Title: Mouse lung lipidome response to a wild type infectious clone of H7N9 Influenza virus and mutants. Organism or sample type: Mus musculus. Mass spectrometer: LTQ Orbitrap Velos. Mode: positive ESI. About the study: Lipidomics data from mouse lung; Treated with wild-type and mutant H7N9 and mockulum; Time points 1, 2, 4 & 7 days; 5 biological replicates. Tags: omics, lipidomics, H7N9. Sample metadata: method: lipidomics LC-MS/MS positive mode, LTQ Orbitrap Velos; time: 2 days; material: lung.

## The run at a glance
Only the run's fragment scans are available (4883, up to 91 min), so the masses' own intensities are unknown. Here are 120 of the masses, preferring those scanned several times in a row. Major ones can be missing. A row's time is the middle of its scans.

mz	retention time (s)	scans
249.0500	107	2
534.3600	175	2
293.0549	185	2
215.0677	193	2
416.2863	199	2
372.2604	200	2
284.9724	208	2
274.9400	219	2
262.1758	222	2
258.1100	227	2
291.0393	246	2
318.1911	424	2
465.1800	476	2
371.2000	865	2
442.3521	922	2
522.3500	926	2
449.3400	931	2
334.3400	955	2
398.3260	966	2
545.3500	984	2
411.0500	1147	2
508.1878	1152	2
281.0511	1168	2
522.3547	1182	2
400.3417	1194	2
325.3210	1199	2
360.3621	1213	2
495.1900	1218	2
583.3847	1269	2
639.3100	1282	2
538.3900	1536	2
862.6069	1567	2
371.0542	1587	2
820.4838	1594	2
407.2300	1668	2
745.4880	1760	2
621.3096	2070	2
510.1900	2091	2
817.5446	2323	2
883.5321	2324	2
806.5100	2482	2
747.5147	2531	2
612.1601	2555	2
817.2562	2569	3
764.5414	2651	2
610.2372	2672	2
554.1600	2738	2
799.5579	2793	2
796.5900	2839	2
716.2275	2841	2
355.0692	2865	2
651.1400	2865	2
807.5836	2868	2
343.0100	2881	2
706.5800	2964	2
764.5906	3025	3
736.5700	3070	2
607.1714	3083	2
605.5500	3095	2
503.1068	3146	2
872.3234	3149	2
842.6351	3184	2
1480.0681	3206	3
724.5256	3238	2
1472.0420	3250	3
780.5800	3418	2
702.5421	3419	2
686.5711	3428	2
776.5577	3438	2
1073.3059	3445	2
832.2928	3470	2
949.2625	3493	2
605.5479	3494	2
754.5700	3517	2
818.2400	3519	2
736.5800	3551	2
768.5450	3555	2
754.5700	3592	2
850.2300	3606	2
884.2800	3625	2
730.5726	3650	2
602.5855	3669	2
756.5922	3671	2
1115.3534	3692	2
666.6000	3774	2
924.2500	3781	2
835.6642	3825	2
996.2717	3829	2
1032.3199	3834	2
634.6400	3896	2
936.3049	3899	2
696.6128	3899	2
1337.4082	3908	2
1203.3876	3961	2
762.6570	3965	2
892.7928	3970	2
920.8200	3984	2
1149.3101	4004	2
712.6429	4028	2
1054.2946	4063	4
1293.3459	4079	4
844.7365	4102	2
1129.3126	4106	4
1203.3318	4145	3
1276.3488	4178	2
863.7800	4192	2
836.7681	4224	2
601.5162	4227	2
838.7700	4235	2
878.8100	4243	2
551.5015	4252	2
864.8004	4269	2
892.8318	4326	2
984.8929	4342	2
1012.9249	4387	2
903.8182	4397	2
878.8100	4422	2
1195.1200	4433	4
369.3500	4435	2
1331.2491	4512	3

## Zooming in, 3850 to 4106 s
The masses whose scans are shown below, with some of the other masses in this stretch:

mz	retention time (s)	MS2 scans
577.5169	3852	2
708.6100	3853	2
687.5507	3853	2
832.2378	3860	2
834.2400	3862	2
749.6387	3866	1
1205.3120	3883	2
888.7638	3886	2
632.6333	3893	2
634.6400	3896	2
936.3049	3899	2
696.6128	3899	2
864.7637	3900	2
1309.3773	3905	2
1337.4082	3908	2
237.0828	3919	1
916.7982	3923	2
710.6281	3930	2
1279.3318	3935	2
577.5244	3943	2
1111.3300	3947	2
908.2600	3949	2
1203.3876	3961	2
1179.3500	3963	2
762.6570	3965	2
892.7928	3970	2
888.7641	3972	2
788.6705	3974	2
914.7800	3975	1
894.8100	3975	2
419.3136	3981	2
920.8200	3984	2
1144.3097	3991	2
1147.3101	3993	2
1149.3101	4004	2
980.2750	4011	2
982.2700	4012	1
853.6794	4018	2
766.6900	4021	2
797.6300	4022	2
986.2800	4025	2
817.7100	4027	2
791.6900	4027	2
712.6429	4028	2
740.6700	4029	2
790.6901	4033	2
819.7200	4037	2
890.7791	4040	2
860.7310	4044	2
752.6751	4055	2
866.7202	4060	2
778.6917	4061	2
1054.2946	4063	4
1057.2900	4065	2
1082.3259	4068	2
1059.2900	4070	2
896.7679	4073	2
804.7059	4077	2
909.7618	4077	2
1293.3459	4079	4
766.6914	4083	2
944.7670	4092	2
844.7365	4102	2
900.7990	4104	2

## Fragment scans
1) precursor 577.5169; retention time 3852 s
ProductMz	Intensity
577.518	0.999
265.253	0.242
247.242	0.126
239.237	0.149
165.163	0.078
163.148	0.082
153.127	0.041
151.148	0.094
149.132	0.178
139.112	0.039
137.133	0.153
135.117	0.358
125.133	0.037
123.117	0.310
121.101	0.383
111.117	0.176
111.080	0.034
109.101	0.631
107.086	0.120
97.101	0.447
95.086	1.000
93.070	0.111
Composition C37H69O4+; not identified further.
Peak assignments: 93.070 = C7H9+; 95.086 = C7H11+; 97.101 = C7H13+; 107.086 = C8H11+; 109.101 = C8H13+; 111.117 = C8H15+; 121.101 = C9H13+; 123.117 = C9H15+; 135.117 = C10H15+; 137.133 = C10H17+; 149.132 = C11H17+; 151.148 = C11H19+; 153.127 = C10H17O+; 163.148 = C12H19+; 165.163 = C12H21+; 239.237 = C16H31O+; 247.242 = C18H31+; 265.253 = C18H33O+; 577.518 = precursor

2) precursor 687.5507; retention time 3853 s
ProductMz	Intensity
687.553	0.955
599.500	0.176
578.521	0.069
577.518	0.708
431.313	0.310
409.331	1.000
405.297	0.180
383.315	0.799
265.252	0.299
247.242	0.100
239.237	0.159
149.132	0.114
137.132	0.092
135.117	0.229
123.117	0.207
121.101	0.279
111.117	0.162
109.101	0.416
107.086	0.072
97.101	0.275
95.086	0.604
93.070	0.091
Ion C41H76NaO6+, likely [M+Na]+ of C41H76O6; structure open.
Peak assignments: 93.070 = C7H9+; 95.086 = C7H11+; 97.101 = C7H13+; 107.086 = C8H11+; 109.101 = C8H13+; 111.117 = C8H15+; 121.101 = C9H13+; 123.117 = C9H15+; 135.117 = C10H15+; 137.132 = C10H17+; 149.132 = C11H17+; 239.237 = C16H31O+; 247.242 = C18H31+; 265.252 = C18H33O+; 383.315 = C23H43O4+; 405.297 = C23H42NaO4+; 409.331 = C25H45O4+; 431.313 = C25H44NaO4+; 599.500 = C37H68NaO4+ (C4H8O2 lost); 687.553 = precursor

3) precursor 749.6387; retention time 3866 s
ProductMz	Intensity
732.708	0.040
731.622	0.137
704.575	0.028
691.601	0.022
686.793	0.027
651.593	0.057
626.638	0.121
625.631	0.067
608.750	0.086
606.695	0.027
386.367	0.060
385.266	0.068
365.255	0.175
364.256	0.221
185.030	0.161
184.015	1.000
Best ion formula, uncertain: C45H85N2O6+. Another ion of the same compound would help confirm this.
Peak assignments: 365.255 = C21H35NO4+•; 625.631 = C44H81O+; 626.638 = C44H82O+•; 651.593 = C41H79O5+ (C4H6N2O lost)

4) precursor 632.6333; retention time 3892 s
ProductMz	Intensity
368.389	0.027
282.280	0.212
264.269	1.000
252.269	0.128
Cer 18:1;O2/24:0, C42H83NO3, [M+H-H2O]+; ceramide by its class-specific fragments. Double-bond positions are not determined.
Peak assignments: 252.269 = C17H34N+; 264.269 = C18H34N+; 282.280 = C18H36NO+

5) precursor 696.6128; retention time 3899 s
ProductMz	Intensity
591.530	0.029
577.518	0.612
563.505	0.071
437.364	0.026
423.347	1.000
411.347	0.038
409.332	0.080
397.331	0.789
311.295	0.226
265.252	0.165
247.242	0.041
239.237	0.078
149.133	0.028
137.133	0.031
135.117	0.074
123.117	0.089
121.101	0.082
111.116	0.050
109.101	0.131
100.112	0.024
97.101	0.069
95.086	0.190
triacylglycerol; TG 39:1; C42H78O6; [M+NH4]+. Only the total of carbons and double bonds is known.
Peak assignments: 95.086 = C7H11+; 97.101 = C7H13+; 109.101 = C8H13+; 111.116 = C8H15+; 121.101 = C9H13+; 123.117 = C9H15+; 135.117 = C10H15+; 239.237 = C16H31O+; 247.242 = C18H31+; 265.252 = C18H33O+; 311.295 = C20H39O2+; 397.331 = C24H45O4+; 409.332 = C25H45O4+; 423.347 = C26H47O4+; 563.505 = C36H67O4+; 577.518 = C37H69O4+

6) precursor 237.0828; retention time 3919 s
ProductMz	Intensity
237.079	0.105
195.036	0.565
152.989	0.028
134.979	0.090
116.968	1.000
Likely inorganic or metal-containing ion.

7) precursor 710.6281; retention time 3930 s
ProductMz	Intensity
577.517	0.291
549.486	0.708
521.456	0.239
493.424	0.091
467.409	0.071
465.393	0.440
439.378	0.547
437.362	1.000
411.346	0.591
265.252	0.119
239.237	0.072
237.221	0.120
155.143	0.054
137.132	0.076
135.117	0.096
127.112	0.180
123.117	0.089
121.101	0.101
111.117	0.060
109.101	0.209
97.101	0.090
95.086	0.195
Lipid: TG 40:1 (C43H80O6, [M+NH4]+).
Peak assignments: 95.086 = C7H11+; 97.101 = C7H13+; 109.101 = C8H13+; 111.117 = C8H15+; 121.101 = C9H13+; 123.117 = C9H15+; 127.112 = C8H15O+; 135.117 = C10H15+; 137.132 = C10H17+; 155.143 = C10H19O+; 237.221 = C16H29O+; 239.237 = C16H31O+; 265.252 = C18H33O+; 411.346 = C25H47O4+; 437.362 = C27H49O4+; 439.378 = C27H51O4+; 465.393 = C29H53O4+; 467.409 = C29H55O4+; 493.424 = C31H57O4+; 521.456 = C33H61O4+; 549.486 = C35H65O4+; 577.517 = C37H69O4+

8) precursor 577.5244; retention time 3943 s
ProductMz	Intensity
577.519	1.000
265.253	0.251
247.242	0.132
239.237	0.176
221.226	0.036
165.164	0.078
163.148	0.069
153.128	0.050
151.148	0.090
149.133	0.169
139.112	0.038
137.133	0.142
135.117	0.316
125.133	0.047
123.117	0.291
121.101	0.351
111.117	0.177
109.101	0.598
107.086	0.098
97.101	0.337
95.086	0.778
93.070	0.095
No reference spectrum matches. No formula scored well. Small ions: 165.164 C12H21+, 163.148 C12H19+, 153.128 C10H17O+, 151.148 C11H19+, 149.133 C11H17+, 137.133 C10H17+, 135.117 C10H15+, 125.133 C9H17+, 123.117 C9H15+, 121.101 C9H13+, 111.117 C8H15+, 109.101 C8H13+, 107.086 C8H11+, 97.101 C7H13+, 95.086 C7H11+, 93.070 C7H9+.

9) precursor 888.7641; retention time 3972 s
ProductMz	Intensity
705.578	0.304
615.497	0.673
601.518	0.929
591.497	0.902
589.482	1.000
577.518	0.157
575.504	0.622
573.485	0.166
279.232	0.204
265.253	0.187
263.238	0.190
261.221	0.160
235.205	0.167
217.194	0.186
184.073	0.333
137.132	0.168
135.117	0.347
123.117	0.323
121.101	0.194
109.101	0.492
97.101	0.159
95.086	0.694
Precursor ion composition C55H102NO7+; no structure assigned.
Peak assignments: 95.086 = C7H11+; 97.101 = C7H13+; 109.101 = C8H13+; 121.101 = C9H13+; 123.117 = C9H15+; 135.117 = C10H15+; 137.132 = C10H17+; 217.194 = C16H25+; 235.205 = C16H27O+; 261.221 = C18H29O+; 263.238 = C18H31O+; 265.253 = C18H33O+; 279.232 = C18H31O2+; 575.504 = C37H67O4+; 577.518 = C37H69O4+; 589.482 = C37H65O5+; 591.497 = C37H67O5+; 601.518 = C39H69O4+; 615.497 = C39H67O5+

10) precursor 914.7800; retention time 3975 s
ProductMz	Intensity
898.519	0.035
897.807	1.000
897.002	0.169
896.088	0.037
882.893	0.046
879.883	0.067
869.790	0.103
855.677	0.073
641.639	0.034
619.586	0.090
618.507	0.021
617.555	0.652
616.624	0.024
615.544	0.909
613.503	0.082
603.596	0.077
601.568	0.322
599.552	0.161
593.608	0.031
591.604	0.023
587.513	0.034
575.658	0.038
Best ion formula, uncertain: C55H105NNaO7+. Another ion of the same compound would help confirm this.

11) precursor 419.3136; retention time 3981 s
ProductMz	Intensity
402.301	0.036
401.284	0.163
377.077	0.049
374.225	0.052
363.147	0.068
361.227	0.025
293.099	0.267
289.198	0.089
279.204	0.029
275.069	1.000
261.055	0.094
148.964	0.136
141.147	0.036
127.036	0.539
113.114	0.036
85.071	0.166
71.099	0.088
Best ion formula, uncertain: C26H43O4+. This scan alone may not settle the call. Some main peaks are unassigned, so the spectrum may be mixed.

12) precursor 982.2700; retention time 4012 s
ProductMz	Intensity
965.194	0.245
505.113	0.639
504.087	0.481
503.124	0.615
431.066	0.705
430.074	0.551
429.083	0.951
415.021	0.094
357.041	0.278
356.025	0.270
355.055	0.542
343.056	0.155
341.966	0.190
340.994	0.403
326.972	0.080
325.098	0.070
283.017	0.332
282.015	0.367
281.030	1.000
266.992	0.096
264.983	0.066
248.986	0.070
Likely siloxane background ion. This scan alone may not settle the call.

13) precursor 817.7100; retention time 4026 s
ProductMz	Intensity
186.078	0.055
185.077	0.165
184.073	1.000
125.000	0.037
SM 42:0;O2, C47H97N2O6P, [M+H]+; sphingomyelin by its class-specific fragments.
Peak assignments: 184.073 = C5H15NO4P+

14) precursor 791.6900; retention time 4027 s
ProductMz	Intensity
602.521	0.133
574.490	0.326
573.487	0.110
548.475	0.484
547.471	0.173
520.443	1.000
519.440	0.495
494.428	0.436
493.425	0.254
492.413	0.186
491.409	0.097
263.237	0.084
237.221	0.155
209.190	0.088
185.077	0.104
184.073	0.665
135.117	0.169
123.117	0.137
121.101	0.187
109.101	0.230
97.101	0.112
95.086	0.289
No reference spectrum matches. No formula scored well. Small ions: 135.117 C10H15+, 123.117 C9H15+, 121.101 C9H13+, 109.101 C8H13+, 97.101 C7H13+, 95.086 C7H11+.

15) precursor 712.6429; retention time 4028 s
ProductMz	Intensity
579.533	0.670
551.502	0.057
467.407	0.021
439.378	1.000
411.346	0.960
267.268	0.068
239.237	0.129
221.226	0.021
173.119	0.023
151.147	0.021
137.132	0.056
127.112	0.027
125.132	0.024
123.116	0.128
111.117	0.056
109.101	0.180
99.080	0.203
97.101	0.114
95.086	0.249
[M+NH4]+ of TG 40:0, C43H82O6 (rule-based lipid annotation).
Peak assignments: 95.086 = C7H11+; 97.101 = C7H13+; 99.080 = C6H11O+; 109.101 = C8H13+; 111.117 = C8H15+; 123.116 = C9H15+; 137.132 = C10H17+; 239.237 = C16H31O+; 267.268 = C18H35O+; 411.346 = C25H47O4+; 439.378 = C27H51O4+; 551.502 = C35H67O4+; 579.533 = C37H71O4+

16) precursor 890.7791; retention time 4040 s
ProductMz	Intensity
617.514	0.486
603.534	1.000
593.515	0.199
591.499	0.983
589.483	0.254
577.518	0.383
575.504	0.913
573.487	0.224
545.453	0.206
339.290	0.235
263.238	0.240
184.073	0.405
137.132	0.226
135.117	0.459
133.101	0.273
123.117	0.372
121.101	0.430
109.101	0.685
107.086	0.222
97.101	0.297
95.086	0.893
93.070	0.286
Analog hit: TG 51:2 | [M+NH4]+ | delta +27.9949 | +CO. (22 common, 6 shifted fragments) Formula C55H100O7, [M+NH4]+. The link is tentative.
Peak assignments: 93.070 = C7H9+; 95.086 = C7H11+; 97.101 = C7H13+; 107.086 = C8H11+; 109.101 = C8H13+; 121.101 = C9H13+; 123.117 = C9H15+; 135.117 = C10H15+; 137.132 = C10H17+; 263.238 = C18H31O+; 339.290 = C21H39O3+; 575.504 = C37H67O4+; 577.518 = C37H69O4+; 589.483 = C37H65O5+; 591.499 = C37H67O5+; 593.515 = C37H69O5+; 603.534 = C39H71O4+; 617.514 = C39H69O5+

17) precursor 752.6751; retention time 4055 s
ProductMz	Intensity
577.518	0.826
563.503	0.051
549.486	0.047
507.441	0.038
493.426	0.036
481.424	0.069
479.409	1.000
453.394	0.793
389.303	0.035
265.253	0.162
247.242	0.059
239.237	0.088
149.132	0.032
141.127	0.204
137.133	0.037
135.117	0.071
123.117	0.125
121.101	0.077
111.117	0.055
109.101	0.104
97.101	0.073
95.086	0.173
Level 3: TG 43:1 | C46H86O6 | [M+NH4]+.
Peak assignments: 95.086 = C7H11+; 97.101 = C7H13+; 109.101 = C8H13+; 111.117 = C8H15+; 121.101 = C9H13+; 123.117 = C9H15+; 135.117 = C10H15+; 141.127 = C9H17O+; 239.237 = C16H31O+; 247.242 = C18H31+; 265.253 = C18H33O+; 453.394 = C28H53O4+; 479.409 = C30H55O4+; 481.424 = C30H57O4+; 549.486 = C35H65O4+; 563.503 = C36H67O4+; 577.518 = C37H69O4+

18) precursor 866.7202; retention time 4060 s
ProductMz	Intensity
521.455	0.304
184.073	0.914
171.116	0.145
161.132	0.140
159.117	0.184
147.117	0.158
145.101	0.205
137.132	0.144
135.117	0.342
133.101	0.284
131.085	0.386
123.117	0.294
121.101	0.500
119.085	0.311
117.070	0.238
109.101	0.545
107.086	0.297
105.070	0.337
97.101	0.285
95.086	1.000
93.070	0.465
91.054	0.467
Lipid TG 52:7 (C55H92O6, [M+NH4]+), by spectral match.
Peak assignments: 91.054 = C7H7+; 93.070 = C7H9+; 95.086 = C7H11+; 97.101 = C7H13+; 105.070 = C8H9+; 107.086 = C8H11+; 109.101 = C8H13+; 117.070 = C9H9+; 119.085 = C9H11+; 121.101 = C9H13+; 123.117 = C9H15+; 131.085 = C10H11+; 133.101 = C10H13+; 135.117 = C10H15+; 137.132 = C10H17+; 145.101 = C11H13+; 147.117 = C11H15+; 159.117 = C12H15+; 161.132 = C12H17+; 171.116 = C13H15+; 521.455 = C33H61O4+

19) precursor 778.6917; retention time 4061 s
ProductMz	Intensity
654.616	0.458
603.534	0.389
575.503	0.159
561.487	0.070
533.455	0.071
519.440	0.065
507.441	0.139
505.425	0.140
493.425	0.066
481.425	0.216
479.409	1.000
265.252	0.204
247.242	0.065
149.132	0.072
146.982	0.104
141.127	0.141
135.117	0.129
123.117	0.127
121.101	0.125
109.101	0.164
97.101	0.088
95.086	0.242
Level 3: TG 45:2 | C48H88O6 | [M+NH4]+.
Peak assignments: 95.086 = C7H11+; 97.101 = C7H13+; 109.101 = C8H13+; 121.101 = C9H13+; 123.117 = C9H15+; 135.117 = C10H15+; 141.127 = C9H17O+; 149.132 = C11H17+; 247.242 = C18H31+; 265.252 = C18H33O+; 479.409 = C30H55O4+; 481.425 = C30H57O4+; 493.425 = C31H57O4+; 505.425 = C32H57O4+; 507.441 = C32H59O4+; 519.440 = C33H59O4+; 533.455 = C34H61O4+; 561.487 = C36H65O4+; 575.503 = C37H67O4+; 603.534 = C39H71O4+

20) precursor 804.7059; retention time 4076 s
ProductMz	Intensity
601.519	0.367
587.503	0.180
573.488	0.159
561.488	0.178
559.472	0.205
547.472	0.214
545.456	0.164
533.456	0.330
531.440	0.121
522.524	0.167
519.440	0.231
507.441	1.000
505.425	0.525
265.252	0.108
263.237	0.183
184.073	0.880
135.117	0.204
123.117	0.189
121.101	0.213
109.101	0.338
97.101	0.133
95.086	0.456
Level 3: TG 47:3 | C50H90O6 | [M+NH4]+.
Peak assignments: 95.086 = C7H11+; 97.101 = C7H13+; 109.101 = C8H13+; 121.101 = C9H13+; 123.117 = C9H15+; 135.117 = C10H15+; 263.237 = C18H31O+; 265.252 = C18H33O+; 505.425 = C32H57O4+; 507.441 = C32H59O4+; 519.440 = C33H59O4+; 522.524 = C34H68NO2+; 531.440 = C34H59O4+; 533.456 = C34H61O4+; 545.456 = C35H61O4+; 547.472 = C35H63O4+; 559.472 = C36H63O4+; 561.488 = C36H65O4+; 573.488 = C37H65O4+; 587.503 = C38H67O4+; 601.519 = C39H69O4+

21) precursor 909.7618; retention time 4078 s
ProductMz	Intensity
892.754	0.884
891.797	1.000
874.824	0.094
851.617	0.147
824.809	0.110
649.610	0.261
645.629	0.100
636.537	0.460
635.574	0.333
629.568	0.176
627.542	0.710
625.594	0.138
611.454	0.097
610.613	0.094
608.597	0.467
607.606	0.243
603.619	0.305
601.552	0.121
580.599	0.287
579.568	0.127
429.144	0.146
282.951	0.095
Best ion formula, uncertain: C57H101N2O6+. Another ion of the same compound would help confirm this.
Peak assignments: 579.568 = C38H75O3+; 601.552 = C35H73N2O5+; 603.619 = C40H79N2O+; 607.606 = C43H77N+•; 608.597 = C39H78NO3+; 610.613 = C39H80NO3+; 625.594 = C43H77O2+; 636.537 = C42H70NO3+; 645.629 = C42H81N2O2+

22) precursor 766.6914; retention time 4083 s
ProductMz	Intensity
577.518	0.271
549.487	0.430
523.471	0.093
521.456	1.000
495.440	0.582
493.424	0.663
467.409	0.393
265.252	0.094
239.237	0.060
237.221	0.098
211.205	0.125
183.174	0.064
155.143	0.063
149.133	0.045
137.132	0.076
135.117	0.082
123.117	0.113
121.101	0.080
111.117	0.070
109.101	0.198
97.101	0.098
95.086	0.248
Lipid: TG 44:1 (C47H88O6, [M+NH4]+).
Peak assignments: 95.086 = C7H11+; 97.101 = C7H13+; 109.101 = C8H13+; 111.117 = C8H15+; 121.101 = C9H13+; 123.117 = C9H15+; 135.117 = C10H15+; 137.132 = C10H17+; 149.133 = C11H17+; 155.143 = C10H19O+; 183.174 = C12H23O+; 211.205 = C14H27O+; 237.221 = C16H29O+; 239.237 = C16H31O+; 265.252 = C18H33O+; 467.409 = C29H55O4+; 493.424 = C31H57O4+; 495.440 = C31H59O4+; 521.456 = C33H61O4+; 523.471 = C33H63O4+; 549.487 = C35H65O4+; 577.518 = C37H69O4+

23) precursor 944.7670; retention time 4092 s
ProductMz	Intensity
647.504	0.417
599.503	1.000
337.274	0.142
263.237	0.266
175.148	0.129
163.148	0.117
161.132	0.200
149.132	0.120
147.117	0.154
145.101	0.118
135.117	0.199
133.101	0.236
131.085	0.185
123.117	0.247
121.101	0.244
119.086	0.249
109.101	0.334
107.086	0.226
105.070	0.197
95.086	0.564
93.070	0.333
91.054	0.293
[M+NH4]+ of TG 58:10, C61H98O6 (rule-based lipid annotation). Sum composition; the individual chains are not resolved.
Peak assignments: 91.054 = C7H7+; 93.070 = C7H9+; 95.086 = C7H11+; 105.070 = C8H9+; 107.086 = C8H11+; 109.101 = C8H13+; 119.086 = C9H11+; 121.101 = C9H13+; 123.117 = C9H15+; 131.085 = C10H11+; 133.101 = C10H13+; 135.117 = C10H15+; 145.101 = C11H13+; 147.117 = C11H15+; 149.132 = C11H17+; 161.132 = C12H17+; 163.148 = C12H19+; 175.148 = C13H19+; 263.237 = C18H31O+; 337.274 = C21H37O3+; 599.503 = C39H67O4+; 647.504 = C43H67O4+

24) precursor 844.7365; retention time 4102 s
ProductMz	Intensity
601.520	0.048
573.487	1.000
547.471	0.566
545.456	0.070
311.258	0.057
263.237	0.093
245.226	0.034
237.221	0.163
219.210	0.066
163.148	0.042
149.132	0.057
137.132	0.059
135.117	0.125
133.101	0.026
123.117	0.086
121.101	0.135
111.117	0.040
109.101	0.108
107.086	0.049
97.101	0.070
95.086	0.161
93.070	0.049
Level 3: TG 50:4 | C53H94O6 | [M+NH4]+.
Peak assignments: 93.070 = C7H9+; 95.086 = C7H11+; 97.101 = C7H13+; 107.086 = C8H11+; 109.101 = C8H13+; 121.101 = C9H13+; 123.117 = C9H15+; 135.117 = C10H15+; 137.132 = C10H17+; 149.132 = C11H17+; 163.148 = C12H19+; 219.210 = C16H27+; 237.221 = C16H29O+; 263.237 = C18H31O+; 311.258 = C19H35O3+; 545.456 = C35H61O4+; 547.471 = C35H63O4+; 573.487 = C37H65O4+; 601.520 = C39H69O4+

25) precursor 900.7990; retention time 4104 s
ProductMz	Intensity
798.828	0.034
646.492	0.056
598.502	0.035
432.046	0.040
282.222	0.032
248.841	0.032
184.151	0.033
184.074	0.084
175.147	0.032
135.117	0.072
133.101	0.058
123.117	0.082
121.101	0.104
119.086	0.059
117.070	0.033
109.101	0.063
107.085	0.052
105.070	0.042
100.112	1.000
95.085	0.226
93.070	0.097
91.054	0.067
Composition C57H106NO6+; not identified further.
Peak assignments: 91.054 = C7H7+; 93.070 = C7H9+; 95.085 = C7H11+; 105.070 = C8H9+; 107.085 = C8H11+; 109.101 = C8H13+; 119.086 = C9H11+; 121.101 = C9H13+; 123.117 = C9H15+; 133.101 = C10H13+; 135.117 = C10H15+

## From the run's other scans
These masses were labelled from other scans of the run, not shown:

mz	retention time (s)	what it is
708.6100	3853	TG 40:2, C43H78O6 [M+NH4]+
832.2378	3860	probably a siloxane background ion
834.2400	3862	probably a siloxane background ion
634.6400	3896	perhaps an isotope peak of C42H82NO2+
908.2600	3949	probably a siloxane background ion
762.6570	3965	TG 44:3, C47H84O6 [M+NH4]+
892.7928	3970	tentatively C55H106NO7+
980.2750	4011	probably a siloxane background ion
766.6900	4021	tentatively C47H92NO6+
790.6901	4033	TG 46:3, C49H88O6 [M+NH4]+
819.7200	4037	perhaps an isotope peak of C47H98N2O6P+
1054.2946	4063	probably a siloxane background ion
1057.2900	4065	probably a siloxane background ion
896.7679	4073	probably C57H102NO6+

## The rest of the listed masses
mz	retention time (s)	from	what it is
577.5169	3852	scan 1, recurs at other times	C37H69O4+ (perhaps background, or a peak's tail)
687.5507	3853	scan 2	probably C41H76O6 [M+Na]+
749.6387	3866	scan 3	tentatively C45H85N2O6+
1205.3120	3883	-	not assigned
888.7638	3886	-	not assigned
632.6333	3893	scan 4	Cer 18:1;O2/24:0, C42H83NO3 [M+H-H2O]+
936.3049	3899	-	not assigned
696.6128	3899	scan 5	TG 39:1, C42H78O6 [M+NH4]+
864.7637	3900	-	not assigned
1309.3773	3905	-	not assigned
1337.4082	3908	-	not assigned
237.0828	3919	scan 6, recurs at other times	probably an inorganic or metal-containing ion (perhaps background, or a peak's tail)
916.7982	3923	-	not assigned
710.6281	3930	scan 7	TG 40:1, C43H80O6 [M+NH4]+
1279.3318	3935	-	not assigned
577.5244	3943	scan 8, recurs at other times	not assigned (perhaps background, or a peak's tail)
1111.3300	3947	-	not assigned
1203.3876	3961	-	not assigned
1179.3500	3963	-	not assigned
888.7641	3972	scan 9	C55H102NO7+
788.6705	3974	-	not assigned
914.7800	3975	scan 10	tentatively C55H105NNaO7+
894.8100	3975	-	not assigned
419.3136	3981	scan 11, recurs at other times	tentatively C26H43O4+ (the spectrum may be mixed) (perhaps background, or a peak's tail)
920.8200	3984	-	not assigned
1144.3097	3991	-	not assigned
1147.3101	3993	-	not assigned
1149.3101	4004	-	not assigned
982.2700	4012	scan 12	probably a siloxane background ion
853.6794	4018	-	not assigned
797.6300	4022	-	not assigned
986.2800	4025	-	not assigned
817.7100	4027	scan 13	SM 42:0;O2, C47H97N2O6P [M+H]+
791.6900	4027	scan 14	not assigned
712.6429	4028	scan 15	TG 40:0, C43H82O6 [M+NH4]+
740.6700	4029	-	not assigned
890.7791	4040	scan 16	probably C55H100O7 [M+NH4]+
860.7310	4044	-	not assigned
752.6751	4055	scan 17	TG 43:1, C46H86O6 [M+NH4]+
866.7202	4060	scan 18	putatively TG 52:7, C55H92O6 [M+NH4]+
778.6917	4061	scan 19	TG 45:2, C48H88O6 [M+NH4]+
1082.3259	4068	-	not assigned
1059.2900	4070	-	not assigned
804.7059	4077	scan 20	TG 47:3, C50H90O6 [M+NH4]+
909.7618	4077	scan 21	tentatively C57H101N2O6+
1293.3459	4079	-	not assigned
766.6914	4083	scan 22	TG 44:1, C47H88O6 [M+NH4]+
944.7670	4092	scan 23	TG 58:10, C61H98O6 [M+NH4]+
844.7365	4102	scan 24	TG 50:4, C53H94O6 [M+NH4]+
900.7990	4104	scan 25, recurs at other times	C57H106NO6+ (perhaps background, or a peak's tail)